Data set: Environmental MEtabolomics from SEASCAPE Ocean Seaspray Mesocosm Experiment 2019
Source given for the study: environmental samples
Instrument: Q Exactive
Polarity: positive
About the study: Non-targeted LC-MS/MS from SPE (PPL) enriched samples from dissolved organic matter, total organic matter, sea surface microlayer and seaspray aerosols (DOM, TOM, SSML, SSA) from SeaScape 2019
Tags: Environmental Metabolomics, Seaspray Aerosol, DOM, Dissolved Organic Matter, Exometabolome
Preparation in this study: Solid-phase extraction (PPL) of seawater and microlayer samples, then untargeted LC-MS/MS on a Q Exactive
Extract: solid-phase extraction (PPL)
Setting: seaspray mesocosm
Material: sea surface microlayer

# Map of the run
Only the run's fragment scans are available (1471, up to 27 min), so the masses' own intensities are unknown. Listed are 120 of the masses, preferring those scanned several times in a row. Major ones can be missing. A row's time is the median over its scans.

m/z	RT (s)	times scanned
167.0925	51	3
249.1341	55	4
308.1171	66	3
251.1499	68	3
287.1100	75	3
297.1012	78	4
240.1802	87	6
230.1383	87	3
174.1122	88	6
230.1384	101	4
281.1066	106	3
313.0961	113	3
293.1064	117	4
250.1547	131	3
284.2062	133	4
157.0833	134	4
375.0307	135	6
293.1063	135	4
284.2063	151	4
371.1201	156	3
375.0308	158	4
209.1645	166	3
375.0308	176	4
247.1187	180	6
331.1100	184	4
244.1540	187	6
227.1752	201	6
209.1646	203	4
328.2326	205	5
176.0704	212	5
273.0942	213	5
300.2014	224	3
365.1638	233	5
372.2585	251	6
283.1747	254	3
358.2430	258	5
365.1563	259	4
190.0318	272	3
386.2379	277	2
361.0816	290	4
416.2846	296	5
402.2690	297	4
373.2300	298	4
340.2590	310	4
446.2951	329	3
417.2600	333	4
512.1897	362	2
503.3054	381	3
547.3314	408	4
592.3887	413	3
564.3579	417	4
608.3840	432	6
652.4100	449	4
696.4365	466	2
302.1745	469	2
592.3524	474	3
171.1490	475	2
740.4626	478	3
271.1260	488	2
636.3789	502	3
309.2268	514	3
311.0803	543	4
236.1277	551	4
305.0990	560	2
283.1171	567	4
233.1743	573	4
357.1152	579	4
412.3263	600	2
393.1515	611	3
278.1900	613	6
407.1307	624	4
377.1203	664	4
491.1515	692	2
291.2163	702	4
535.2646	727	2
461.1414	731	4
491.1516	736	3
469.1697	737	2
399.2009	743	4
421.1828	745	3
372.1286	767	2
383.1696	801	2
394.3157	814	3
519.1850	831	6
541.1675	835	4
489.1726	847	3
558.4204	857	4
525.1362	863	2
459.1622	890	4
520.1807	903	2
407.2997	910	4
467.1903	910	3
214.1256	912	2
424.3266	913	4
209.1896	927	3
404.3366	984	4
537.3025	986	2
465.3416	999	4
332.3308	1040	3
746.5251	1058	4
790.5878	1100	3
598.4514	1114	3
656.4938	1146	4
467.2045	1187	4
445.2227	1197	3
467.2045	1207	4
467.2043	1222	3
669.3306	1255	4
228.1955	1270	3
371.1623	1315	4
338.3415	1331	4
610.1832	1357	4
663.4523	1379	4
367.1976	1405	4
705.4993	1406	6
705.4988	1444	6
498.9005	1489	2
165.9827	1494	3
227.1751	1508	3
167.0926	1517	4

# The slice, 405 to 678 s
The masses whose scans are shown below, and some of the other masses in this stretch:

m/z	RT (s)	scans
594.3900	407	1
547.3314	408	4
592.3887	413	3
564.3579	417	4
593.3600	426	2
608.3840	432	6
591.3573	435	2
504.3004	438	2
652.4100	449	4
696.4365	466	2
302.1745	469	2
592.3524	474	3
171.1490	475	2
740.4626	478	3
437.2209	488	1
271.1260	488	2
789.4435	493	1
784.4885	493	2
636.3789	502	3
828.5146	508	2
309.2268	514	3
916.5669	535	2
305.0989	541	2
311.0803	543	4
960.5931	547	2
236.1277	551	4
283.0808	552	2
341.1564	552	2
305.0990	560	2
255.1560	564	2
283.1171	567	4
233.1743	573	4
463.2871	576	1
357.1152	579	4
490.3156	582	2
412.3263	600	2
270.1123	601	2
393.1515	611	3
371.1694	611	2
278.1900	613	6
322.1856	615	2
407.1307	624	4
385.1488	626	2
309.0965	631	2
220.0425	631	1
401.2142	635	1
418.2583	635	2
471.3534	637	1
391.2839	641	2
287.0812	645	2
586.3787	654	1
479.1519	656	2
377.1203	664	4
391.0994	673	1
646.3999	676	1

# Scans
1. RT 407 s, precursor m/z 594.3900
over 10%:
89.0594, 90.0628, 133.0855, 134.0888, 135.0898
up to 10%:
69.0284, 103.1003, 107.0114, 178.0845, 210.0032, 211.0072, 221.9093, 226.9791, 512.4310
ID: Small ions: 133.0855 C6H13O3+, 89.0594 C4H9O2+. Commonly read as 133.0855 (polyethylene glycol unit), 89.0594 (polyethylene glycol unit), though other structures fit.

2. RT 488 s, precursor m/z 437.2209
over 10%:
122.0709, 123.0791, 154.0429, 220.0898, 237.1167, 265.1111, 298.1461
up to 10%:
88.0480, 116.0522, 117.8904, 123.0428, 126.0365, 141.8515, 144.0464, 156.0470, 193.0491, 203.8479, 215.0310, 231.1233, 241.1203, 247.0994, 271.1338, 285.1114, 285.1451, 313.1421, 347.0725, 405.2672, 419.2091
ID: Small ions: 122.0709 C6H8N3+. Formula candidates: C21H33N4O4S+, score 0.48.

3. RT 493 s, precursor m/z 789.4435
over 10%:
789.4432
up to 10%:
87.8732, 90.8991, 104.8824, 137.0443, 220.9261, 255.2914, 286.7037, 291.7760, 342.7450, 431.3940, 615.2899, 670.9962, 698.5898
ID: Ion formula C34H70NaO18+; adduct and structure open. Another ion of the same compound would help confirm this.

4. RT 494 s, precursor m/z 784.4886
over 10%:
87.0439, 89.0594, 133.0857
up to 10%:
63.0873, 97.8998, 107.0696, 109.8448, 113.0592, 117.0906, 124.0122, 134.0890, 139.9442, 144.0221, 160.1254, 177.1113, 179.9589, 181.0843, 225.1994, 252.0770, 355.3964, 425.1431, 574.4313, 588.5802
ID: [M+NH4]+ of C34H70O18, probably HO-PEG17-OH, OCCOCCOCCOCCOCCOCCOCCOCCOCCOCCOCCOCCOCCOCCOCCOCCOCCO. (p = 0.85). Likely class: Organooxygen compounds.
Fragment ions:
- m/z 133.0857 C6H13O3+
- m/z 107.0696 C4H11O3+
- m/z 89.0594 C4H9O2+
- m/z 87.0439 C4H7O2+
Structure candidates for C34H70O18 [M+NH4]+, most likely first:
- HO-PEG17-OH, OCCOCCOCCOCCOCCOCCOCCOCCOCCOCCOCCOCCOCCOCCOCCOCCOCCO 0.85
- something else 0.15

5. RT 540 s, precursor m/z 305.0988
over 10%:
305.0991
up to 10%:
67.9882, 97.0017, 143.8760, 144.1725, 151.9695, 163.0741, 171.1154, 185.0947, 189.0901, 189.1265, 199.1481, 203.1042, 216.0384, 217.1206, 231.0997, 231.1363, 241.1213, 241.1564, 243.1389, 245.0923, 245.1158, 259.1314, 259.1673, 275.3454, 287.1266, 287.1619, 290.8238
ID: Ion formula probably C14H18NaO6+. A better scan would help confirm this.

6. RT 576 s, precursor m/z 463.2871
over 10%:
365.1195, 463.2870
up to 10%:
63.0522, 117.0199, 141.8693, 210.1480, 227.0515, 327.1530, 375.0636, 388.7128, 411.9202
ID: Ion formula probably C21H44NaO9+. Another ion of the same compound would help confirm this.

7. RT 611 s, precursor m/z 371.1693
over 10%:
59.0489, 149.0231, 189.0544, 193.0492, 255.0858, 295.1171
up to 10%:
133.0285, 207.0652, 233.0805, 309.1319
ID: Ion C18H27O8+, likely [M+H]+ of C18H26O8; structure open. (p = 0.97). Likely class: Benzene and substituted derivatives.
Fragment ions:
- m/z 309.1319 C16H21O6+
- m/z 295.1171 C15H19O6+
- m/z 255.0858 C12H15O6+
- m/z 207.0652 C11H11O4+
- m/z 193.0492 C10H9O4+
- m/z 189.0544 C11H9O3+
- m/z 149.0231 C8H5O3+
- m/z 59.0489 C3H7O+

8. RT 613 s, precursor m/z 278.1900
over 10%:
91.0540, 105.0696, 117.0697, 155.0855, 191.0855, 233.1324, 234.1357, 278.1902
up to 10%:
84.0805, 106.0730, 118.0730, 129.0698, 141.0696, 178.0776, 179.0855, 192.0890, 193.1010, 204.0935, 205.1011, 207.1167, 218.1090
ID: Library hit: Amitriptyline; C20H23N; [M+H]+; c1cccc2c1C(=CCCN(C)C)c1ccccc1CC2. (Dibenzocycloheptenes).
Fragment ions:
- m/z 278.1902 C20H24N+ precursor
- m/z 233.1324 C18H17+
- m/z 207.1167 C16H15+
- m/z 205.1011 C16H13+
- m/z 193.1010 C15H13+
- m/z 191.0855 C15H11+
- m/z 179.0855 C14H11+
- m/z 155.0855 C12H11+
- m/z 141.0696 C11H9+
- m/z 129.0698 C10H9+
- m/z 117.0697 C9H9+
- m/z 105.0696 C8H9+
- m/z 91.0540 C7H7+ benzyl/tropylium
- m/z 84.0805 C5H10N+

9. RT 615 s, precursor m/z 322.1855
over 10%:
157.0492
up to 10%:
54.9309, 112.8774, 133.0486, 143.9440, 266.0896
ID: Ion formula C14H28NO7+; adduct and structure open. (p = 0.91).
Fragment ions:
- m/z 157.0492 C7H9O4+
- m/z 133.0486 C5H9O4+

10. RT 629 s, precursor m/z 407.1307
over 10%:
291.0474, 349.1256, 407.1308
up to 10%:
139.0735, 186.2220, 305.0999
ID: Ion C18H24NaO9+, likely [M+Na]+ of C18H24O9; structure open. (p = 0.96). Likely class: Benzene and substituted derivatives.
Fragment ions:
- m/z 407.1308 C18H24NaO9+ precursor
- m/z 349.1256 C16H22NaO7+
- m/z 291.0474 C12H12NaO7+

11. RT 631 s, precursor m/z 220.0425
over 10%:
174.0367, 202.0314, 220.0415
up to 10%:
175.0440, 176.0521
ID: Ion C11H10NO2S+, likely [M+H]+ of C11H9NO2S; structure open. (p = 0.99).
Fragment ions:
- m/z 220.0415 C11H10NO2S+ precursor
- m/z 202.0314 C11H8NOS+
- m/z 176.0521 C10H10NS+
- m/z 174.0367 C10H8NS+
Structure candidates for C11H9NO2S [M+H]+, most likely first:
- 2-(8-quinolinylthio)acetic acid, O=C(O)CSc1cccc2cccnc12 0.13
- 4-(1,3-benzothiazol-2-yl)but-3-enoic acid, O=C(O)CC=Cc1nc2ccccc2s1 0.05
- something else 0.82

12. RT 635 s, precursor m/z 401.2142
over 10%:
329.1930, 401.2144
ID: Ion C18H34NaO8+, likely [M+Na]+ of C18H34O8; structure open. A better scan would help confirm this. (p = 0.79).
Fragment ions:
- m/z 401.2144 C18H34NaO8+ precursor
- m/z 329.1930 C15H30NaO6+

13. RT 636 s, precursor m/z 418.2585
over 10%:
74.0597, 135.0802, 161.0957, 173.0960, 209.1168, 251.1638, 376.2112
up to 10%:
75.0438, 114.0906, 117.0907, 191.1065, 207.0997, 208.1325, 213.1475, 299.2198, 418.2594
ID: Ion C24H36NO5+, likely [M+H]+ of C24H35NO5; structure open. (p = 0.99). Likely class: Benzene and substituted derivatives.
Fragment ions:
- m/z 418.2594 C24H36NO5+ precursor
- m/z 376.2112 C21H30NO5+
- m/z 251.1638 C15H23O3+
- m/z 209.1168 C12H17O3+
- m/z 208.1325 C12H18NO2+
- m/z 191.1065 C12H15O2+
- m/z 173.0960 C12H13O+
- m/z 161.0957 C11H13O+
- m/z 135.0802 C9H11O+
- m/z 117.0907 C6H13O2+
- m/z 75.0438 C3H7O2+
- m/z 74.0597 C3H8NO+
Structure candidates for C24H35NO5 [M+H]+, most likely first:
- CC(C)OCC(O)COc1ccc(C(C)(C)c2ccc(OCC(O)CN)cc2)cc1 (in silico) 0.14
- something else 0.86

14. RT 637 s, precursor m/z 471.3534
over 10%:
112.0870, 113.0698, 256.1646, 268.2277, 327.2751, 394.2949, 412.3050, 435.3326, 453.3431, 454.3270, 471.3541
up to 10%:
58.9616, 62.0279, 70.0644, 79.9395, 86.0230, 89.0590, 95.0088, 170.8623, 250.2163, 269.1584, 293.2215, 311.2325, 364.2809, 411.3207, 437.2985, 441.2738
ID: Ion C24H47N4O5+, likely [M+H]+ of C24H46N4O5; structure open. (p = 0.91).
Fragment ions:
- m/z 471.3541 C24H47N4O5+ precursor
- m/z 454.3270 C24H44N3O5+
- m/z 453.3431 C24H45N4O4+
- m/z 435.3326 C24H43N4O3+
- m/z 412.3050 C23H42NO5+
- m/z 411.3207 C23H43N2O4+
- m/z 394.2949 C23H40NO4+
- m/z 327.2751 C17H35N4O2+
- m/z 311.2325 C17H31N2O3+
- m/z 256.1646 C12H22N3O3+
- m/z 250.2163 C16H28NO+
- m/z 113.0698 C5H9N2O+
- m/z 112.0870 C5H10N3+
- m/z 70.0644 C4H8N+

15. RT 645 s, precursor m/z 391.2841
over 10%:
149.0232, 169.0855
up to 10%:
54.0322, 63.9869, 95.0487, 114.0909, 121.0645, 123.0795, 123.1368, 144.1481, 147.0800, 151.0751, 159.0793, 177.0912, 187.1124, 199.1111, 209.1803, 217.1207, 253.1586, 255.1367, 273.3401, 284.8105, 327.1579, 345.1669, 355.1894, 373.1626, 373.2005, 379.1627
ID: Ion C24H39O4+, likely [M+H]+ of C24H38O4; structure open. (p = 0.86). Likely class: Benzene and substituted derivatives.
Fragment ions:
- m/z 177.0912 C11H13O2+
- m/z 169.0855 C9H13O3+
- m/z 159.0793 C11H11O+
- m/z 151.0751 C9H11O2+
- m/z 149.0232 C8H5O3+
- m/z 147.0800 C10H11O+
- m/z 123.0795 C8H11O+
- m/z 121.0645 C8H9O+

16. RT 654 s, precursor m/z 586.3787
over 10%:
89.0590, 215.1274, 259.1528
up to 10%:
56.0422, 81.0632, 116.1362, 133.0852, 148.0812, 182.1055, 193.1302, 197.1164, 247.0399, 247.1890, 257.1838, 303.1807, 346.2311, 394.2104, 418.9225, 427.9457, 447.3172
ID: Ion C27H56NO12+, likely [M+NH4]+ of C27H52O12; structure open. (p = 0.92).
Fragment ions:
- m/z 259.1528 C13H23O5+
- m/z 247.1890 C13H27O4+
- m/z 215.1274 C11H19O4+
- m/z 197.1164 C11H17O3+
- m/z 133.0852 C6H13O3+
- m/z 89.0590 C4H9O2+

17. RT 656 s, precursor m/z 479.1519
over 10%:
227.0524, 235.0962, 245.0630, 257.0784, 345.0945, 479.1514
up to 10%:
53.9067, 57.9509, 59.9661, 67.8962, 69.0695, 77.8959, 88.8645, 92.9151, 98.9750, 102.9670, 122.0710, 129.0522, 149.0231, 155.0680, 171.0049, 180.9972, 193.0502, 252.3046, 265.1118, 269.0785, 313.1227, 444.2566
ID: Ion C21H28NaO11+, likely [M+Na]+ of C21H28O11; structure open. (p = 0.95).
Fragment ions:
- m/z 479.1514 C21H28NaO11+ precursor
- m/z 345.0945 C16H18NaO7+
- m/z 269.0785 C14H14NaO4+
- m/z 257.0784 C13H14NaO4+
- m/z 245.0630 C8H14NaO7+
- m/z 235.0962 C13H15O4+
- m/z 227.0524 C8H12NaO6+
- m/z 180.9972 C4H5O8+
- m/z 155.0680 C6H12NaO3+
- m/z 149.0231 C8H5O3+
- m/z 129.0522 C4H10NaO3+
- m/z 69.0695 C5H9+

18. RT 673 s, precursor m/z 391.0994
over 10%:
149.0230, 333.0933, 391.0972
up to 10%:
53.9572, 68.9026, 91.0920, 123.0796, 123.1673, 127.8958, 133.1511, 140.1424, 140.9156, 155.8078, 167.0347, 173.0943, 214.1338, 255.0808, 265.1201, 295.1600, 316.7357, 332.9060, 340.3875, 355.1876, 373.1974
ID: Unassigned.

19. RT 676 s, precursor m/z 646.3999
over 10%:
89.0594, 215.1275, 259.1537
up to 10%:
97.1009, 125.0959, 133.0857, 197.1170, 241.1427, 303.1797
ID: Ion C29H60NO14+, likely [M+NH4]+ of C29H56O14; structure open. (p = 0.99).
Fragment ions:
- m/z 303.1797 C15H27O6+
- m/z 259.1537 C13H23O5+
- m/z 215.1275 C11H19O4+
- m/z 197.1170 C11H17O3+
- m/z 133.0857 C6H13O3+
- m/z 125.0959 C8H13O+
- m/z 89.0594 C4H9O2+
Structure candidates for C29H56O14 [M+NH4]+, most likely first:
- O=C(O)CCCCCCCC(=O)OCCOCCOCCOCCOCCOCCOCCOCCOCCOCCO (in silico) 0.16
- something else 0.84

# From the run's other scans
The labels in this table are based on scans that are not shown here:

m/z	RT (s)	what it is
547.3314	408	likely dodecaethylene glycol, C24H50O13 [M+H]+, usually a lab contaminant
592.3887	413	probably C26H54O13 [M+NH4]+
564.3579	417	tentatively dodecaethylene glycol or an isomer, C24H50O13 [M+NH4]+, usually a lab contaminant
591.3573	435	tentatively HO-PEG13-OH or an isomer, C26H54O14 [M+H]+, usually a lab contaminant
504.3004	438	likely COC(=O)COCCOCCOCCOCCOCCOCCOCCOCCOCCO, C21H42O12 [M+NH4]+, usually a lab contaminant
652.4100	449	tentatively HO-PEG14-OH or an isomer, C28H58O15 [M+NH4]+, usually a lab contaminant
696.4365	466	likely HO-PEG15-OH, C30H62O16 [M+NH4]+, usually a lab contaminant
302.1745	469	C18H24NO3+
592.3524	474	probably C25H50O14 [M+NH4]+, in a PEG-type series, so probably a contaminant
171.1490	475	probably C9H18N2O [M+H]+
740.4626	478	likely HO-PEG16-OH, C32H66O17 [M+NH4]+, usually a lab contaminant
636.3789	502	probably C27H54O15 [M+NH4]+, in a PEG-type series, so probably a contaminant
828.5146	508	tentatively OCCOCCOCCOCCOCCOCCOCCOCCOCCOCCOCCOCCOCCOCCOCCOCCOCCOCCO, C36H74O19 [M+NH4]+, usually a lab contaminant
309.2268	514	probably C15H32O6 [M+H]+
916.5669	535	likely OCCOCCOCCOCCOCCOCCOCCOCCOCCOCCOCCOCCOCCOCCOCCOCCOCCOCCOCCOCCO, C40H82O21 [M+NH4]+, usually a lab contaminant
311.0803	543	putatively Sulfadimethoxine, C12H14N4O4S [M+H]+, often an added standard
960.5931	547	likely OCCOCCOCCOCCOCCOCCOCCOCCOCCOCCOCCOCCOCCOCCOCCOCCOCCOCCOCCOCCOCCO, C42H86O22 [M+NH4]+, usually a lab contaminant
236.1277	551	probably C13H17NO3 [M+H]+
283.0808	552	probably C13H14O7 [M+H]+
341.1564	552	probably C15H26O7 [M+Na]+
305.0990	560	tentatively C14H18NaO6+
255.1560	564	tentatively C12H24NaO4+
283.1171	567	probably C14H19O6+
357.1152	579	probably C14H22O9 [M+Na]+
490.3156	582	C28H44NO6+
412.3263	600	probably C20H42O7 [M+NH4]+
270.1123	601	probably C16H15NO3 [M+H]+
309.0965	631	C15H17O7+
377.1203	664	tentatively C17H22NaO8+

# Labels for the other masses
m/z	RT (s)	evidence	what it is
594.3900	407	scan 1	unknown
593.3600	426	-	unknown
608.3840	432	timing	probably [M+NH4]+ of the molecule that gives 591.3573 (tentatively HO-PEG13-OH or an isomer), usually a lab contaminant
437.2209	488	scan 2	unknown
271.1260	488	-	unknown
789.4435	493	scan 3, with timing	probably [M+Na]+ of the molecule that gives 784.4885 (likely HO-PEG17-OH), usually a lab contaminant
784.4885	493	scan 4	likely HO-PEG17-OH, C34H70O18 [M+NH4]+, usually a lab contaminant
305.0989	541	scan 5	tentatively C14H18NaO6+
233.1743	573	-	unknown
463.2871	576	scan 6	tentatively C21H44NaO9+
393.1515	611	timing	probably [M+Na]+ of the molecule that gives 371.1694 (C18H26O8)
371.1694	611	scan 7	probably C18H26O8 [M+H]+
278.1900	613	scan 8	putatively Amitriptyline, C20H23N [M+H]+
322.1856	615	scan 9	C14H28NO7+
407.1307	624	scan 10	probably C18H24O9 [M+Na]+
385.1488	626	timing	probably [M+H]+ of the molecule that gives 407.1307 (C18H24O9)
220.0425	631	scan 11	probably C11H9NO2S [M+H]+
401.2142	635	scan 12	probably C18H34O8 [M+Na]+
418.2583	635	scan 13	probably C24H35NO5 [M+H]+
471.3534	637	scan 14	probably C24H46N4O5 [M+H]+
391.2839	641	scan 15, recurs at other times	probably C24H38O4 [M+H]+ (perhaps background, or a peak's tail)
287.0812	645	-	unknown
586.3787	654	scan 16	probably C27H52O12 [M+NH4]+
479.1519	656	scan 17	probably C21H28O11 [M+Na]+
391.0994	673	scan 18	unknown
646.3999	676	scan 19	probably C29H56O14 [M+NH4]+

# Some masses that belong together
- At 435 s, 2 masses probably come from one molecule, tentatively HO-PEG13-OH or an isomer (C26H54O14), usually a lab contaminant: 591.3573 [M+H]+ and 608.3840 [M+NH4]+.
- At 493 s, 2 masses probably come from one molecule, likely HO-PEG17-OH (C34H70O18), usually a lab contaminant: 784.4885 [M+NH4]+ and 789.4435 [M+Na]+.
- At 611 s, 2 masses probably come from one molecule, C18H26O8: 371.1694 [M+H]+ and 393.1515 [M+Na]+.
- At 624 s, 2 masses probably come from one molecule, C18H24O9: 407.1307 [M+Na]+ and 385.1488 [M+H]+.